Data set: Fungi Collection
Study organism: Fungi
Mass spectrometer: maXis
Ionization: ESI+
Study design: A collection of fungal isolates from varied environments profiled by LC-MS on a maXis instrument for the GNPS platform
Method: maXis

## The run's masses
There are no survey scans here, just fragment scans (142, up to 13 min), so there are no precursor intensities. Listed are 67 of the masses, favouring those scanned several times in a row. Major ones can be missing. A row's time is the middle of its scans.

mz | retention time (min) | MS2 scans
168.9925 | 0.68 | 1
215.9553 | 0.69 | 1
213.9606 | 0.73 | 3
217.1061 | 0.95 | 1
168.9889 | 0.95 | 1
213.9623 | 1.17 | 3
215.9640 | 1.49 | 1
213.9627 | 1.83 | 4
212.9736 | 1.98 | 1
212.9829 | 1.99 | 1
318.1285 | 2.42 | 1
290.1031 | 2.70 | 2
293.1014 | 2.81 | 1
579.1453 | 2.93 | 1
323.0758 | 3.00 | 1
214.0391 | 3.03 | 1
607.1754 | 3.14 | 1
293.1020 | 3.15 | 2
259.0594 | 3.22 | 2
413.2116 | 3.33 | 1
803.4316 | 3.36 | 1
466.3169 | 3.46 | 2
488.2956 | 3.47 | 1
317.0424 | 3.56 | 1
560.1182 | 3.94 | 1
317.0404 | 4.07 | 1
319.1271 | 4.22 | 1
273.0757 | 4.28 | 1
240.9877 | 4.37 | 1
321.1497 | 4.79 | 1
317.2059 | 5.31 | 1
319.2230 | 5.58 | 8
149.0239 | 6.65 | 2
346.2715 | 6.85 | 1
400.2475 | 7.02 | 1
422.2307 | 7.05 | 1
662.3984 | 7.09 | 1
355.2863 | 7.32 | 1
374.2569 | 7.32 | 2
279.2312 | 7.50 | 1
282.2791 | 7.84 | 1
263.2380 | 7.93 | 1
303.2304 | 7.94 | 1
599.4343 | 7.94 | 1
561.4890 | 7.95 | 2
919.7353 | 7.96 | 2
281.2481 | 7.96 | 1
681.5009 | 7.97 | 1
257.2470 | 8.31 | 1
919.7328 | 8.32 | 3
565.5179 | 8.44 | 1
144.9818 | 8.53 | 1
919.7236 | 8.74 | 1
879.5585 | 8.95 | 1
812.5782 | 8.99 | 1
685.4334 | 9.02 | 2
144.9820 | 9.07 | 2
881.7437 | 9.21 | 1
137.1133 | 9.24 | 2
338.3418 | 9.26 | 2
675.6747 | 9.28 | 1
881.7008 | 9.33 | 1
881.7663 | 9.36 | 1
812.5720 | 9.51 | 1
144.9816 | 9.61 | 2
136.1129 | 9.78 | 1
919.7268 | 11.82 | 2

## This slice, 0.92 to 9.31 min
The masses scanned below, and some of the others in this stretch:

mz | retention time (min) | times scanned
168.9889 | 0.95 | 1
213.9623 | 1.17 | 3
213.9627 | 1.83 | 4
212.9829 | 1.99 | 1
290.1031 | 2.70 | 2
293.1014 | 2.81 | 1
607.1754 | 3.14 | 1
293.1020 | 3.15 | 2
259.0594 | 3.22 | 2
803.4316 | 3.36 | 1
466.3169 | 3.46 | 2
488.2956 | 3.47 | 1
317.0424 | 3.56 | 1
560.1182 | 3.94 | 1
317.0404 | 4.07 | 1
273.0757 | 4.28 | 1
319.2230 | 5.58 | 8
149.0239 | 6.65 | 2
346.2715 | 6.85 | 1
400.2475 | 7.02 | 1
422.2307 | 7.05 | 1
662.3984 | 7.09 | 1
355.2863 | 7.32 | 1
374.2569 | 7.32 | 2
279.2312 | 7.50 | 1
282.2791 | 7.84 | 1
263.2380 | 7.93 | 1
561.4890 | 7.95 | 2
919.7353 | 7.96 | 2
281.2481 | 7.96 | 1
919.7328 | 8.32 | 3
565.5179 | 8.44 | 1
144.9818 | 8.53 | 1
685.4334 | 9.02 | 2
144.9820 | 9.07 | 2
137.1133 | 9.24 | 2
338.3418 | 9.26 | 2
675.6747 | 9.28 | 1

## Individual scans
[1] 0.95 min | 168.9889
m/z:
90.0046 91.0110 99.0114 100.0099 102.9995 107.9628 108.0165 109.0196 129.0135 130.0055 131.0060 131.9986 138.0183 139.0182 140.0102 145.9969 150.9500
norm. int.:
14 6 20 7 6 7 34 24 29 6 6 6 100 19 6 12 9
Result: Reads as magnesium adduct ion (MgC6H6O2Cl+).

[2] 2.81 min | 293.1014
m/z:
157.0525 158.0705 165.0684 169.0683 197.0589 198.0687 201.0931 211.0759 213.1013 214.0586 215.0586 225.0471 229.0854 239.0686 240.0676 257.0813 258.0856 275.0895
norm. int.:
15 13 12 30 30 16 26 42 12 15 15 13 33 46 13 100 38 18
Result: Formula C15H16O6, ion [M+H]+. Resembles Altenuene (COc1cc(O)c2c(c1)C1=CC(O)C(O)CC1(C)OC2=O) but not peak for peak; possibly an isomer.
Peak assignments:
  m/z 275.0895 C15H15O5+ (loss of H2O)
  m/z 257.0813 C15H13O4+ (loss of 2 H2O)
  m/z 239.0686 C15H11O3+ (loss of 3 H2O)
  m/z 229.0854 C14H13O3+ (loss of CH2O2 + H2O)
  m/z 211.0759 C14H11O2+
  m/z 197.0589 C13H9O2+
  m/z 165.0684 C13H9+

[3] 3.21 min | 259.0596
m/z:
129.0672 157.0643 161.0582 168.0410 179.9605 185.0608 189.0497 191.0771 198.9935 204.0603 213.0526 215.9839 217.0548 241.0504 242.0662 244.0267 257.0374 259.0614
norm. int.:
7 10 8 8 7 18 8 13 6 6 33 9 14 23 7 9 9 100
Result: Ion formula C14H11O5+; adduct and structure open.

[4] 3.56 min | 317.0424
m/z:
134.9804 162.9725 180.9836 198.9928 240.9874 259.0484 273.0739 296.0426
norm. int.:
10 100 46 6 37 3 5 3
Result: Likely inorganic or metal-containing ion.

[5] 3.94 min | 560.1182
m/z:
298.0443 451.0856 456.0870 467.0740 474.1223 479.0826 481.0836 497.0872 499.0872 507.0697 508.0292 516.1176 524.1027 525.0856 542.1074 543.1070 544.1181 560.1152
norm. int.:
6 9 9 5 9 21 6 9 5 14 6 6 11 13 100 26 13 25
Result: Candidate ion formulas, none certain: C21H23FN3O14+, score 0.23. Precursor loses H2O to 542.1074, H2O + NH3 to 525.0856.

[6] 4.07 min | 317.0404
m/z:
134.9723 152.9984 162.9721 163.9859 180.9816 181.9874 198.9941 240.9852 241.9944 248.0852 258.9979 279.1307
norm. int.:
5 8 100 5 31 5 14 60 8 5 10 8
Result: Likely inorganic or metal-containing ion.

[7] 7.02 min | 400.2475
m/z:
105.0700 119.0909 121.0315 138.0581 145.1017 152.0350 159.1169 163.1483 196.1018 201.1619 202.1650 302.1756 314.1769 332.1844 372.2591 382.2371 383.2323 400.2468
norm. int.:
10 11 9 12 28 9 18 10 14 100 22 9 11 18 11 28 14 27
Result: Formula C24H33NO4, ion [M+H]+. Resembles Altersetin (CC=CC=CC1C=CC2CC(C)CCC2C1(C)C(O)=C1C(=O)C(C(C)O)N=C1O) but not peak for peak; possibly an isomer. Could also be CC=CC=CC1C=CC2CC(C)CCC2C1(C)C(=O)c1c(O)[nH]c(C(C)O)c1O. Class: Organoheterocyclic compounds / Pyrrolines.
Peak assignments:
  m/z 400.2468 precursor
  m/z 382.2371 C24H32NO3+ (loss of H2O)
  m/z 332.1844 C19H26NO4+ (loss of C5H8)
  m/z 314.1769 C19H24NO3+ (loss of C5H10O)
  m/z 302.1756 C18H24NO3+ (loss of C6H10O)
  m/z 201.1619 C15H21+
  m/z 163.1483 C12H19+
  m/z 159.1169 C12H15+
  m/z 152.0350 C7H6NO3+
  m/z 145.1017 C11H13+
  m/z 105.0700 C8H9+

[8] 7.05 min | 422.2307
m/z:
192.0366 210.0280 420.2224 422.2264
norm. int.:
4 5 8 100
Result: Appears at about the same time as scan 7, and together they fit one molecule, C24H33NO4, as [M+H]+ there and [M+Na]+ here. That would make the ion C24H33NNaO4+.

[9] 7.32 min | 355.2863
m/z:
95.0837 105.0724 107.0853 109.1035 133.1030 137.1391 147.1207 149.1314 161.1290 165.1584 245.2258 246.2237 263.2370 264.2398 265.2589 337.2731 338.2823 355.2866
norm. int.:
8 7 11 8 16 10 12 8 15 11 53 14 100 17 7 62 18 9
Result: Ion formula C21H39O4+; adduct and structure open.
Peak assignments:
  m/z 355.2866 precursor
  m/z 337.2731 C21H37O3+ (loss of H2O)
  m/z 263.2370 C18H31O+ (loss of C3H8O3)
  m/z 245.2258 C18H29+
  m/z 149.1314 C11H17+
  m/z 107.0853 C8H11+
  m/z 95.0837 C7H11+

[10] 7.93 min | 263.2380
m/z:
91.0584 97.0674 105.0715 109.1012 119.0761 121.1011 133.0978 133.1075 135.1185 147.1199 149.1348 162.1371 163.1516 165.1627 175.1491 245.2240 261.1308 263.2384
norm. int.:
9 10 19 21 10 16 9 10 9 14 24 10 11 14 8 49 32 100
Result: Ion formula C18H31O+; adduct and structure open. May be an in-source fragment.

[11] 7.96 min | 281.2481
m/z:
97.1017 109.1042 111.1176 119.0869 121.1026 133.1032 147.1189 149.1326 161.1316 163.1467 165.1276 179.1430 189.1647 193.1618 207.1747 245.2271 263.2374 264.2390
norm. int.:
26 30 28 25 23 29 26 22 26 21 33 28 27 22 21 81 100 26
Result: Ion formula C18H33O2+; adduct and structure open.
Peak assignments:
  m/z 263.2374 C18H31O+ (loss of H2O)
  m/z 245.2271 C18H29+ (loss of 2 H2O)
  m/z 207.1747 C14H23O+ (loss of C4H10O)
  m/z 179.1430 C12H19O+
  m/z 165.1276 C11H17O+
  m/z 163.1467 C12H19+
  m/z 149.1326 C11H17+
  m/z 121.1026 C9H13+
  m/z 119.0869 C9H11+
  m/z 111.1176 C8H15+
  m/z 97.1017 C7H13+

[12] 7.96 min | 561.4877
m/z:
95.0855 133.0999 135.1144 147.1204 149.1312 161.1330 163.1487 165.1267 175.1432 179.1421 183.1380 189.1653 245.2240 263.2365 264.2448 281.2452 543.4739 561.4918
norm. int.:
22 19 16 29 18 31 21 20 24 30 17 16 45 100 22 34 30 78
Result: Ion formula C36H65O4+; adduct and structure open. Class: Fatty Acyls.
Peak assignments:
  m/z 561.4918 precursor
  m/z 543.4739 C36H63O3+ (loss of H2O)
  m/z 281.2452 C18H33O2+
  m/z 263.2365 C18H31O+
  m/z 245.2240 C18H29+
  m/z 189.1653 C14H21+
  m/z 183.1380 C11H19O2+
  m/z 179.1421 C12H19O+
  m/z 165.1267 C11H17O+
  m/z 163.1487 C12H19+
  m/z 161.1330 C12H17+
  m/z 149.1312 C11H17+
  m/z 133.0999 C10H13+
  m/z 95.0855 C7H11+

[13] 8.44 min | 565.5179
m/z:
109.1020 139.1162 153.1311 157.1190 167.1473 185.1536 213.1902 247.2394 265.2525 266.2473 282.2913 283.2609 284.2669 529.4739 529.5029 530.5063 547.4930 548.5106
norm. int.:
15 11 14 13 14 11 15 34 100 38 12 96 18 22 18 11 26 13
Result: Ion formula C36H69O4+; adduct and structure open. Class: Fatty Acyls.
Peak assignments:
  m/z 529.5029 C36H65O2+ (loss of 2 H2O)
  m/z 283.2609 C18H35O2+
  m/z 265.2525 C18H33O+
  m/z 247.2394 C18H31+
  m/z 185.1536 C11H21O2+
  m/z 109.1020 C8H13+

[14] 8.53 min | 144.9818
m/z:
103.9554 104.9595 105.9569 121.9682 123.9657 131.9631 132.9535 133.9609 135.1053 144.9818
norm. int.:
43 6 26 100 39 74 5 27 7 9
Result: Likely inorganic or metal-containing ion.

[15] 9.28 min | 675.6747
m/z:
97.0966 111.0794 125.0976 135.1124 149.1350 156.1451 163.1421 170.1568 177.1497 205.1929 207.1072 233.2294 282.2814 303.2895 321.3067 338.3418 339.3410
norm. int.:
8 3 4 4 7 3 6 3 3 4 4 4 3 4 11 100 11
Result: Ion formula C44H87N2O2+; adduct and structure open.
Peak assignments:
  m/z 338.3418 C22H44NO+

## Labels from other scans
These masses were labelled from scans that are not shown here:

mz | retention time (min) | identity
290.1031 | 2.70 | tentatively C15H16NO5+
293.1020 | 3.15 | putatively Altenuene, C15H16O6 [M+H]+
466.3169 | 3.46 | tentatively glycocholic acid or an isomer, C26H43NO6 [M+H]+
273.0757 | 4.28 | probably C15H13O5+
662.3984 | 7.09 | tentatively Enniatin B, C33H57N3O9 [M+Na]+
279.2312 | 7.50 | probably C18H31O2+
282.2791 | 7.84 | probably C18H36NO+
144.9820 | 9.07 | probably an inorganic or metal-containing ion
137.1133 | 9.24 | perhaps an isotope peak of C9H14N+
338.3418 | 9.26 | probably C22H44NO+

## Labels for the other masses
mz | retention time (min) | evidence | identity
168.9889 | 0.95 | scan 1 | probably a magnesium adduct ion
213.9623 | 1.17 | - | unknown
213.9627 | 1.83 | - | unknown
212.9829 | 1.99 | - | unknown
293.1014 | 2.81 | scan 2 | tentatively Altenuene or an isomer, C15H16O6 [M+H]+
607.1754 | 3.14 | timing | probably [2M+Na]+ of the molecule that gives 293.1020 (putatively Altenuene)
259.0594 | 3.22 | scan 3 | probably C14H11O5+
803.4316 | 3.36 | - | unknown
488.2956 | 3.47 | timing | probably [M+Na]+ of the molecule that gives 466.3169 (tentatively glycocholic acid or an isomer)
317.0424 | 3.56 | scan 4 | probably an inorganic or metal-containing ion
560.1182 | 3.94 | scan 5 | unknown
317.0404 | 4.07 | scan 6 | probably an inorganic or metal-containing ion
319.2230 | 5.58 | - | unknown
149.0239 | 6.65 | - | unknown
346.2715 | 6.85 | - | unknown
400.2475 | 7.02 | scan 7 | tentatively Altersetin or an isomer, C24H33NO4 [M+H]+
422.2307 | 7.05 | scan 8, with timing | probably [M+Na]+ of the molecule that gives 400.2475 (tentatively Altersetin or an isomer)
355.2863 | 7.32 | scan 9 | C21H39O4+
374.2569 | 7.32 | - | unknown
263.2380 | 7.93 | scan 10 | probably C18H31O+
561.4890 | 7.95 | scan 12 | C36H65O4+
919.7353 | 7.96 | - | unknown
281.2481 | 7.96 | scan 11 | C18H33O2+
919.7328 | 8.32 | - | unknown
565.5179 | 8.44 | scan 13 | C36H69O4+
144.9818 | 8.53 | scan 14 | probably an inorganic or metal-containing ion
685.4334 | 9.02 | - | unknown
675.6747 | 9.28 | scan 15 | C44H87N2O2+

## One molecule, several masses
- At 3.15 min, 2 masses probably come from one molecule, putatively Altenuene (C15H16O6): 293.1020 [M+H]+ and 607.1754 [2M+Na]+.
- At 3.46 min, 2 masses probably come from one molecule, tentatively glycocholic acid or an isomer (C26H43NO6): 466.3169 [M+H]+ and 488.2956 [M+Na]+.
- At 7.02 min, 2 masses probably come from one molecule, tentatively Altersetin or an isomer (C24H33NO4): 400.2475 [M+H]+ and 422.2307 [M+Na]+.